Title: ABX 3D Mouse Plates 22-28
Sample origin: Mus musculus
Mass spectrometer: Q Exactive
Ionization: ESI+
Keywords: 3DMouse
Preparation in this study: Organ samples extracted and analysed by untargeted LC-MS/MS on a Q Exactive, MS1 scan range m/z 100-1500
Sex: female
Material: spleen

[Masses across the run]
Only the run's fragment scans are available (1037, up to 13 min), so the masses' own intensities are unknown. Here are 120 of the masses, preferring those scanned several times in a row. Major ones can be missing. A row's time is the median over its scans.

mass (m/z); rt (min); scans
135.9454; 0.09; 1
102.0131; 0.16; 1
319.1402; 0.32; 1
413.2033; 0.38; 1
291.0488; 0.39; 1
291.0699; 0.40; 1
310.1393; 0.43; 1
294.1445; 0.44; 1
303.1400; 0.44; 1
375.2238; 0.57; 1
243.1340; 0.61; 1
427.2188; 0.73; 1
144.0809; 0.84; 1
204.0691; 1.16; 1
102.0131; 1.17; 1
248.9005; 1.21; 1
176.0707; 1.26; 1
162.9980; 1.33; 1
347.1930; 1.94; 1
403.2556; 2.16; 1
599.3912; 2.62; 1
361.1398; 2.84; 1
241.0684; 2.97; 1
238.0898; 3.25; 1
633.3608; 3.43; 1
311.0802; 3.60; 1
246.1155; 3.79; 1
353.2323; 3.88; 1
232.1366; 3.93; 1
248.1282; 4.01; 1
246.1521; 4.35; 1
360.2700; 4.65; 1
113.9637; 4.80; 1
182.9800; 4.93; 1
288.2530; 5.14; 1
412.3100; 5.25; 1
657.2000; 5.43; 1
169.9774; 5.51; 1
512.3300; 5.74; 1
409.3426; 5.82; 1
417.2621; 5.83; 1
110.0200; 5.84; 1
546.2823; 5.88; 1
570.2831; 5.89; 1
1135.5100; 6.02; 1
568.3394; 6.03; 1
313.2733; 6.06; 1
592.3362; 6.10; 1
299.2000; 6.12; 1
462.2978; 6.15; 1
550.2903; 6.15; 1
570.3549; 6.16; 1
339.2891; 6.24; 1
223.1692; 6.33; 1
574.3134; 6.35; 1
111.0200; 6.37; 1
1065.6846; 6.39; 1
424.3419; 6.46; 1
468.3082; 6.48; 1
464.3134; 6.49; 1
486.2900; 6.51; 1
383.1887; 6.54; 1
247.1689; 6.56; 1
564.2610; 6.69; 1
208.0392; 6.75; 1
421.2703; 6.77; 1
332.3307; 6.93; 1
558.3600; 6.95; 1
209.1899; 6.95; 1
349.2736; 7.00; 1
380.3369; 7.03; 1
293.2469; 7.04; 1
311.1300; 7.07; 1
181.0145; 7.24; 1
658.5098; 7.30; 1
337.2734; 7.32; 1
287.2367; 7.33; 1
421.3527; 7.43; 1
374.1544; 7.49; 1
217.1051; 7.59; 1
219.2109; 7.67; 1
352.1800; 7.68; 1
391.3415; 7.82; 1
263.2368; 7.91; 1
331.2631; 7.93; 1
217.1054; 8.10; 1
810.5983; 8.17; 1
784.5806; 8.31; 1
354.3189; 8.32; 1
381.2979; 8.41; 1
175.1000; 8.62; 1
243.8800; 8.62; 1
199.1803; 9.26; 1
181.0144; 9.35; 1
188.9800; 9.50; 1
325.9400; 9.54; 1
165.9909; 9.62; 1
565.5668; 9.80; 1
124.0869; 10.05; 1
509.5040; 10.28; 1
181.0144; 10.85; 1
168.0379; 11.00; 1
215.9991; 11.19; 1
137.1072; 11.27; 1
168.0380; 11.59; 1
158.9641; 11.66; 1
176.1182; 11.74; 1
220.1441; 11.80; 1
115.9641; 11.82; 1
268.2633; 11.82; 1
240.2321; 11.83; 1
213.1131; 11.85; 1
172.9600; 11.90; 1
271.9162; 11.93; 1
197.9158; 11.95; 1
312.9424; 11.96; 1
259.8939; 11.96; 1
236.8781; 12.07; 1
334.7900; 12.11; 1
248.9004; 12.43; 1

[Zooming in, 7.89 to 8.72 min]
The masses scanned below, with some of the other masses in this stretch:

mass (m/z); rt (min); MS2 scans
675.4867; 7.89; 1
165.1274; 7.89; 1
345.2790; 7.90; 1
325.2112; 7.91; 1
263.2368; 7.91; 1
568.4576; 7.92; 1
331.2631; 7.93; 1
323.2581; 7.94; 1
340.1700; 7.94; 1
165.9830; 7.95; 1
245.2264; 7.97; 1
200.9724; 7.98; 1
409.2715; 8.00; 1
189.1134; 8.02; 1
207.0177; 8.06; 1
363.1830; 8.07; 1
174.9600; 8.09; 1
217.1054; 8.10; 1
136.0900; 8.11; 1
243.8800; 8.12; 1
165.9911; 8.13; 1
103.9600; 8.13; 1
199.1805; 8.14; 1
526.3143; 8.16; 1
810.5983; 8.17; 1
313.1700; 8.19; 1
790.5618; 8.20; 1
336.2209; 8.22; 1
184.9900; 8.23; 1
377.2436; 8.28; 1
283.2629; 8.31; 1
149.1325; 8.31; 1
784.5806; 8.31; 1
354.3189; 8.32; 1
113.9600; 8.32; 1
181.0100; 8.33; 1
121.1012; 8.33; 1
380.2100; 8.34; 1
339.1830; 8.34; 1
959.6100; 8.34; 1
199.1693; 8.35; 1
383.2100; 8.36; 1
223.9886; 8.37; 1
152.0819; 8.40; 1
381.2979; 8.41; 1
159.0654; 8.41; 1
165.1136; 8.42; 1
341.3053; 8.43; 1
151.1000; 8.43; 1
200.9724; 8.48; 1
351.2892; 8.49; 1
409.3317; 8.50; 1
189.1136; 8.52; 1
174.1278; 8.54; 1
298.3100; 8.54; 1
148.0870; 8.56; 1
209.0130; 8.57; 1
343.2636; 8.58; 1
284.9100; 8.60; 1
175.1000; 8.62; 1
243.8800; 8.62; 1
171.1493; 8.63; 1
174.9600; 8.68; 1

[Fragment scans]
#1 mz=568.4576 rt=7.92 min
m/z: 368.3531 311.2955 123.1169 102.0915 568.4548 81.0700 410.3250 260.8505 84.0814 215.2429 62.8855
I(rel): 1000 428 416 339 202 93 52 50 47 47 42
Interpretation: Ion C33H62NO6+, likely [M+H]+ of C33H61NO6; structure open. Estimated probability 0.97.
Assigned peaks:
81.0700 C6H9+
84.0814 C5H10N+
102.0915 C5H12NO+
123.1169 C9H15+
311.2955 C20H39O2+
368.3531 C23H46NO2+
568.4548 C33H62NO6+ (precursor)
Candidates for C33H61NO6 [M+H]+, with the chance of each:
CCCCCCCCCCCCCCCCCC(=O)OCCN1C(C)(C)CC(OC(=O)CCC(=O)O)CC1(C)C (in silico) (0.22)
not listed (0.78)

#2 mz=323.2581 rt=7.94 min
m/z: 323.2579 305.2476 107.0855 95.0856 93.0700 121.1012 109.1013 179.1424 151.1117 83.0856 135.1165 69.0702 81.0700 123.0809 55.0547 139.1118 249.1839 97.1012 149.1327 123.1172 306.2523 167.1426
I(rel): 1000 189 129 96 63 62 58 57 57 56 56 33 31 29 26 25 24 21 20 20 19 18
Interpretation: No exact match. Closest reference: FA 18:1;O2 ([M+H-H2O]+ 297.2424), shifted by +26.0157 (+C2H2). Ion formula C20H35O3+. Treat the relationship as a lead only.
Assigned peaks:
55.0547 C4H7+
69.0702 C5H9+
81.0700 C6H9+
83.0856 C6H11+
93.0700 C7H9+
95.0856 C7H11+
97.1012 C7H13+
107.0855 C8H11+
109.1013 C8H13+
121.1012 C9H13+
123.0809 C8H11O+
123.1172 C9H15+
135.1165 C10H15+
139.1118 C9H15O+
149.1327 C11H17+
151.1117 C10H15O+
179.1424 C12H19O+
305.2476 C20H33O2+ (loss of H2O)
323.2579 C20H35O3+ (precursor)

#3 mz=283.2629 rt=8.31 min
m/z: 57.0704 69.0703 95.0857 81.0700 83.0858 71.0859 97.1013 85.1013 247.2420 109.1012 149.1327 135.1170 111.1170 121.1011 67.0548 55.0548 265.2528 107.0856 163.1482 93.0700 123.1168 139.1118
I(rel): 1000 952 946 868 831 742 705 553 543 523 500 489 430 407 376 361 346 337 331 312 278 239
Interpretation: Lipid FA 18:1 (C18H34O2, [M+H]+), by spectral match.
Assigned peaks:
55.0548 C4H7+
57.0704 C4H9+
67.0548 C5H7+
69.0703 C5H9+
71.0859 C5H11+
81.0700 C6H9+
83.0858 C6H11+
85.1013 C6H13+
93.0700 C7H9+
95.0857 C7H11+
97.1013 C7H13+
107.0856 C8H11+
109.1012 C8H13+
111.1170 C8H15+
121.1011 C9H13+
123.1168 C9H15+
135.1170 C10H15+
139.1118 C9H15O+
149.1327 C11H17+
247.2420 C18H31+ (loss of 2 H2O)
265.2528 C18H33O+ (loss of H2O)

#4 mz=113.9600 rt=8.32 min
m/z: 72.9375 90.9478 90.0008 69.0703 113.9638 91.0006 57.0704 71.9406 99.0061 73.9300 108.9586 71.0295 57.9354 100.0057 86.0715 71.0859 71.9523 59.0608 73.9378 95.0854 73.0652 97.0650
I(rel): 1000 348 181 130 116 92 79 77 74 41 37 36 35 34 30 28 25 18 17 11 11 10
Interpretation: Reads as inorganic or metal-containing ion. Estimated probability 0.80.

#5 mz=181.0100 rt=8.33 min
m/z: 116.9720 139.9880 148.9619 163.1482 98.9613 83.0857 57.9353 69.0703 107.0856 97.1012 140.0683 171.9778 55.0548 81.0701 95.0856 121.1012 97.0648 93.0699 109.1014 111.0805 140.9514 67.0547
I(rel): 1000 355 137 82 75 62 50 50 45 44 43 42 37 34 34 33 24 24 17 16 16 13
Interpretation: Reads as inorganic or metal-containing ion. Estimated probability 0.80.

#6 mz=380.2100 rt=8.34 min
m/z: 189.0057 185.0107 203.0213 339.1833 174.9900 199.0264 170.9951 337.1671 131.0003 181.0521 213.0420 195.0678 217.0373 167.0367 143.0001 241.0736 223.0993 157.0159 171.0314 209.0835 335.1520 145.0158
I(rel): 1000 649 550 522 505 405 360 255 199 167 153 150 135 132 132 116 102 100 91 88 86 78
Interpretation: Reads as metal adduct ion. Estimated probability 0.87.

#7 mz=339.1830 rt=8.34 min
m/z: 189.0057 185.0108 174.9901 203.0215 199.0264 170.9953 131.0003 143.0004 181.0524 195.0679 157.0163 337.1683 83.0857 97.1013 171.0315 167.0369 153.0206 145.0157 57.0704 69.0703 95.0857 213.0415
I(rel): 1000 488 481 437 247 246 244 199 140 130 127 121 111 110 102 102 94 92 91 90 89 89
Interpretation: By mass alone: 97.1013 C7H13+, 95.0857 C7H11+, 83.0857 C6H11+, 69.0703 C5H9+, 57.0704 C4H9+. No formula scored well. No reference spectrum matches.

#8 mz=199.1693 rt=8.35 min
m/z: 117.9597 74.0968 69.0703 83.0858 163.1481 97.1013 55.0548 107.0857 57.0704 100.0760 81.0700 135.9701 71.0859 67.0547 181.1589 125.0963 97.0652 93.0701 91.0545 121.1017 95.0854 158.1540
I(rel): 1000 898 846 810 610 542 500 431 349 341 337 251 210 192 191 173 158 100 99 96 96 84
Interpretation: The ion is C12H23O2+. Estimated probability 1.00.
Assigned peaks:
55.0548 C4H7+
57.0704 C4H9+
67.0547 C5H7+
69.0703 C5H9+
71.0859 C5H11+
81.0700 C6H9+
83.0858 C6H11+
91.0545 C7H7+
93.0701 C7H9+
95.0854 C7H11+
97.0652 C6H9O+
97.1013 C7H13+
107.0857 C8H11+
121.1017 C9H13+
125.0963 C8H13O+ (loss of C4H10O)
163.1481 C12H19+ (loss of 2 H2O)
181.1589 C12H21O+ (loss of H2O)

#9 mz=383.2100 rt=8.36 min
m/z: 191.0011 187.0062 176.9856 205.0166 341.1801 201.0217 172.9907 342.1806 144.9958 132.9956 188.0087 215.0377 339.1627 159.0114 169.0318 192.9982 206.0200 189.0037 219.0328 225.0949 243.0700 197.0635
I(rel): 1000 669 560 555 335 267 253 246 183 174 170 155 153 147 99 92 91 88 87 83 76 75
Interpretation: Tentative formulas, best first: C17H35O7S+, score 0.39. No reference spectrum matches.

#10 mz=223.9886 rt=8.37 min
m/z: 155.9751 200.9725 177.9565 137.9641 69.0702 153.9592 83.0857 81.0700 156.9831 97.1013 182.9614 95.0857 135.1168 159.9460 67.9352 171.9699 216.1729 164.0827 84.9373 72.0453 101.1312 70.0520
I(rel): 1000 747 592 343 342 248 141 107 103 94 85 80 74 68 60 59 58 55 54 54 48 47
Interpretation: Reads as inorganic or metal-containing ion. Estimated probability 0.80.

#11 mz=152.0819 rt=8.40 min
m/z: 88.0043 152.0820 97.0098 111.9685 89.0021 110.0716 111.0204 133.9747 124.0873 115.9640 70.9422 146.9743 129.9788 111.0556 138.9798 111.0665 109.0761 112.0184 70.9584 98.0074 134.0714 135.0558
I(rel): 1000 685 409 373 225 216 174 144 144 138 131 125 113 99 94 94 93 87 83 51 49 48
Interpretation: Tentative composition C7H10N3O+.

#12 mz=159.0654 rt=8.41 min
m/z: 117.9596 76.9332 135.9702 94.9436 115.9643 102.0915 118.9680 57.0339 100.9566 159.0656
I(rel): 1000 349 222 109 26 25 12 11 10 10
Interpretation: Reads as inorganic or metal-containing ion. Estimated probability 0.80.

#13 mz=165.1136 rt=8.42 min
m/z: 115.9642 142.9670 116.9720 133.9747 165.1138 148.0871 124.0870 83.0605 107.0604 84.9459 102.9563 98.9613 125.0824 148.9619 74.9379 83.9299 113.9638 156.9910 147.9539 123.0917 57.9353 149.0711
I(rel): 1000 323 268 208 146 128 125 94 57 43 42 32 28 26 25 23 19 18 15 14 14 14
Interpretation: The ion is C8H13N4+. This scan alone may not settle the call. Much of the strong signal is not assigned to this ion.

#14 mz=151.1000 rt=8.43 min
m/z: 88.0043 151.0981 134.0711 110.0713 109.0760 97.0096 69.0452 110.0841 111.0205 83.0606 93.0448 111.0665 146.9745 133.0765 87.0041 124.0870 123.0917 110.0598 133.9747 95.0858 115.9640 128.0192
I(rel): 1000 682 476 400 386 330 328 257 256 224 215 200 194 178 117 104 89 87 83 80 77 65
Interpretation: Tentative composition C7H11N4+. Estimated probability 0.85.
Assigned peaks:
69.0452 C3H5N2+ (loss of C4H6N2)
83.0606 C4H7N2+ (loss of C3H4N2)
93.0448 C5H5N2+ (loss of C2H6N2)
109.0760 C6H9N2+ (loss of CH2N2)
110.0713 C5H8N3+ (loss of C2H3N)
111.0665 C4H7N4+ (loss of C3H4)
124.0870 C6H10N3+ (loss of HCN)
134.0711 C7H8N3+ (loss of NH3)
151.0981 C7H11N4+ (precursor)

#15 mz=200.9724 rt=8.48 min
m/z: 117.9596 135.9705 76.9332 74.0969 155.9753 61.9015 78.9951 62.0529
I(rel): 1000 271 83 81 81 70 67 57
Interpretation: Reads as inorganic or metal-containing ion. Estimated probability 0.80.

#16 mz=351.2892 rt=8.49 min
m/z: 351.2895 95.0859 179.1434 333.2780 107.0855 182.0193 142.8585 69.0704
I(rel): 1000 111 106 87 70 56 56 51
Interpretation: The ion is C22H39O3+. Estimated probability 1.00.
Assigned peaks:
69.0704 C5H9+
95.0859 C7H11+
107.0855 C8H11+
179.1434 C12H19O+
333.2780 C22H37O2+ (loss of H2O)
351.2895 C22H39O3+ (precursor)

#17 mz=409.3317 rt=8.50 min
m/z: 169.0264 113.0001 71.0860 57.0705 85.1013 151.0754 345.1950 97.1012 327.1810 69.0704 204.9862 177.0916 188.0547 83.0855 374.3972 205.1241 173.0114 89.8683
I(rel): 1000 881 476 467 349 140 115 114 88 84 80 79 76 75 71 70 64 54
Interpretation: By mass alone: 97.1012 C7H13+, 85.1013 C6H13+, 83.0855 C6H11+, 71.0860 C5H11+, 69.0704 C5H9+. No formula scored well. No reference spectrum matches.

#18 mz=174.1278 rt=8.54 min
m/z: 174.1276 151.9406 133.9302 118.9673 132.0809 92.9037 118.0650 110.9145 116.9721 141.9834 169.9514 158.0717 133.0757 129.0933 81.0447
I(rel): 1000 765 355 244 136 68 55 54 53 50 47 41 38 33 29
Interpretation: The ion is C12H16N+. This scan alone may not settle the call.

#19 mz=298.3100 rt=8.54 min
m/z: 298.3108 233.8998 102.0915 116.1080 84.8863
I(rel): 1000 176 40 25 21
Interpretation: Ion C19H40NO+, likely [M+H]+ of C19H39NO; structure open.

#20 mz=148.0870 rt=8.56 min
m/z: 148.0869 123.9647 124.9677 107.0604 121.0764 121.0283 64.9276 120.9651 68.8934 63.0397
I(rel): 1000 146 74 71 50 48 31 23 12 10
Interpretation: Tentative composition C8H10N3+.

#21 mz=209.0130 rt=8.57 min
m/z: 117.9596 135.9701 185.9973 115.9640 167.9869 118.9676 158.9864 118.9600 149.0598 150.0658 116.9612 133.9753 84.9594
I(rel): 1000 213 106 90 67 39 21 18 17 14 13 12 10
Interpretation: Reads as inorganic or metal-containing ion. Estimated probability 0.80.

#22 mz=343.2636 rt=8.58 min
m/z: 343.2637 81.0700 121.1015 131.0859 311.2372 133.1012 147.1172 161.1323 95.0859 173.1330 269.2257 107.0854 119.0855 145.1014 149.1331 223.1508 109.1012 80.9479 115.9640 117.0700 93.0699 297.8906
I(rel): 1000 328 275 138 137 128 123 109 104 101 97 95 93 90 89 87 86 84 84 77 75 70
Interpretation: Tentative composition C23H35O2+. Estimated probability 0.78.
Assigned peaks:
81.0700 C6H9+
93.0699 C7H9+
95.0859 C7H11+
107.0854 C8H11+
109.1012 C8H13+
117.0700 C9H9+
119.0855 C9H11+
121.1015 C9H13+
131.0859 C10H11+
133.1012 C10H13+
145.1014 C11H13+
147.1172 C11H15+
149.1331 C11H17+
161.1323 C12H17+
173.1330 C13H17+
269.2257 C20H29+ (loss of C3H6O2)
311.2372 C22H31O+ (loss of CH4O)
343.2637 C23H35O2+ (precursor)

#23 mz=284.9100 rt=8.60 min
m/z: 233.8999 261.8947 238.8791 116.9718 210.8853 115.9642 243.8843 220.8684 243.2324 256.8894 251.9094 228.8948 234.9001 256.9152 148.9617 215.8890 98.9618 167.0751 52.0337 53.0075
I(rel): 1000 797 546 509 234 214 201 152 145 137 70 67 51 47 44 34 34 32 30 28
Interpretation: Reads as inorganic or metal-containing ion. Estimated probability 0.80.

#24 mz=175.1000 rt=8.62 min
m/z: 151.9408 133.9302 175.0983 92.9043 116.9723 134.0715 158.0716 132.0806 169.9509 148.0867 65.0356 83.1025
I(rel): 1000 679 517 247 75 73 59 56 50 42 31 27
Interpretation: By mass alone: 158.0716 C9H8N3+, 134.0715 C7H8N3+, 132.0806 C9H10N+. No formula scored well. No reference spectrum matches.

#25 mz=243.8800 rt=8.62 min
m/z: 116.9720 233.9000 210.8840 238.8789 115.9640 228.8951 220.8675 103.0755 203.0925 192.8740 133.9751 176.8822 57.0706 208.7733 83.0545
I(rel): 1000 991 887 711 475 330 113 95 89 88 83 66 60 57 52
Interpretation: Reads as inorganic or metal-containing ion. Estimated probability 0.80.

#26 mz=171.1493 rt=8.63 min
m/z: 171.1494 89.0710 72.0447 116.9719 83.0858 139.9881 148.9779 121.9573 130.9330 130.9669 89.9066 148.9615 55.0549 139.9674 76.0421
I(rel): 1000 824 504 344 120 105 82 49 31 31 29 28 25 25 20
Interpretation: [M+H]+ of C9H18N2O; best candidate, uncertain: 3-Cyclohexyl-1,1-dimethylurea, CN(C)C(=O)NC1CCCCC1. Estimated probability 0.57.
Assigned peaks:
72.0447 C3H6NO+ (loss of C6H13N)
83.0858 C6H11+ (loss of C3H8N2O)
89.0710 C3H9N2O+ (loss of C6H10)
171.1494 C9H19N2O+ (precursor)
Candidates for C9H18N2O [M+H]+, with the chance of each:
3-Cyclohexyl-1,1-dimethylurea, CN(C)C(=O)NC1CCCCC1 (0.57)
not listed (0.43)

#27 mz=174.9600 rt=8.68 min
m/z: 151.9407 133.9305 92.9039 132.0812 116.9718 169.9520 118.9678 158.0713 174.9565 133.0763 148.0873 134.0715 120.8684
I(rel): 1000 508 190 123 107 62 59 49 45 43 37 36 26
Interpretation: Reads as inorganic or metal-containing ion. This scan alone may not settle the call. Estimated probability 0.78.

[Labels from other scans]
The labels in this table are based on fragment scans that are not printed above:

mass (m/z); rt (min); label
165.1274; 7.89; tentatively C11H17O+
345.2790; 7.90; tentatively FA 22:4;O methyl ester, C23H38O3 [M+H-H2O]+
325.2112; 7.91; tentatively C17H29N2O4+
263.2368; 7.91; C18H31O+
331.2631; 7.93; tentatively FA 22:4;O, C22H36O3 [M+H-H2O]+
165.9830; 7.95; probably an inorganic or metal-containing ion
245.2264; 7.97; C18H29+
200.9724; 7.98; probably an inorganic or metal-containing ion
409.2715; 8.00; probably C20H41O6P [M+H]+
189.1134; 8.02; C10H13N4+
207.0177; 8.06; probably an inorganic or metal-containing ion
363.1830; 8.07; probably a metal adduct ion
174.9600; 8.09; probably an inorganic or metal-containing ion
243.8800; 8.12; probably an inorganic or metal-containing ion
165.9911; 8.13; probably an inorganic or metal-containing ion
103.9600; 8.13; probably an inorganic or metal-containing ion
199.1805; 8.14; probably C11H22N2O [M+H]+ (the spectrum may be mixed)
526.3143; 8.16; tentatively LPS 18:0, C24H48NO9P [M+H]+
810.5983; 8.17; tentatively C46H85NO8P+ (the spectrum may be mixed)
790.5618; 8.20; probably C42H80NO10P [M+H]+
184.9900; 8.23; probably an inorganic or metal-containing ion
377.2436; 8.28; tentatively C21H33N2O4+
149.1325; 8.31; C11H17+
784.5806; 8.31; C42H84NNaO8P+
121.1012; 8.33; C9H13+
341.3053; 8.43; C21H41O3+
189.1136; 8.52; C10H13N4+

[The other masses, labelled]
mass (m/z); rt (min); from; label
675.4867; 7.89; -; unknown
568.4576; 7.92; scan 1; probably C33H61NO6 [M+H]+
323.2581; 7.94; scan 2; C20H35O3+
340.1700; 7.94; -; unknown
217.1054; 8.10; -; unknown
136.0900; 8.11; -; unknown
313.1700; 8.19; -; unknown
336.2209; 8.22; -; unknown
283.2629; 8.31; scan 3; putatively FA 18:1, C18H34O2 [M+H]+
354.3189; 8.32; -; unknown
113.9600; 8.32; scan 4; probably an inorganic or metal-containing ion
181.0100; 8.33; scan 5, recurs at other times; probably an inorganic or metal-containing ion (perhaps background, or a peak's tail)
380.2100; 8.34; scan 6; probably a metal adduct ion
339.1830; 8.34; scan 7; unknown
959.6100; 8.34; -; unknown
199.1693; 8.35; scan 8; C12H23O2+
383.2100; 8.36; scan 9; unknown
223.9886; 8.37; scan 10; probably an inorganic or metal-containing ion
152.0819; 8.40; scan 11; tentatively C7H10N3O+
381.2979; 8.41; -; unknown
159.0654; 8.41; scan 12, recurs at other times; probably an inorganic or metal-containing ion (perhaps background, or a peak's tail)
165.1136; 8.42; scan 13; probably C8H13N4+ (the spectrum may be mixed)
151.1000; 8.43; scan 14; tentatively C7H11N4+
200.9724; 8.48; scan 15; probably an inorganic or metal-containing ion
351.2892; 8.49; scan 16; C22H39O3+
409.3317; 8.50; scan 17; unknown
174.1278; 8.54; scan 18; probably C12H16N+
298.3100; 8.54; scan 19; probably C19H39NO [M+H]+
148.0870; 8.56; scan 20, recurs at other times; tentatively C8H10N3+ (perhaps background, or a peak's tail)
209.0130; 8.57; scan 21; probably an inorganic or metal-containing ion
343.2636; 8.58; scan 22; tentatively C23H35O2+
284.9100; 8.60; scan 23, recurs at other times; probably an inorganic or metal-containing ion (perhaps background, or a peak's tail)
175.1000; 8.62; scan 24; unknown
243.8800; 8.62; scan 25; probably an inorganic or metal-containing ion
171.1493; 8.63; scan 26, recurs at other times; tentatively 3-Cyclohexyl-1,1-dimethylurea, C9H18N2O [M+H]+ (perhaps background, or a peak's tail)
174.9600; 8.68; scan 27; probably an inorganic or metal-containing ion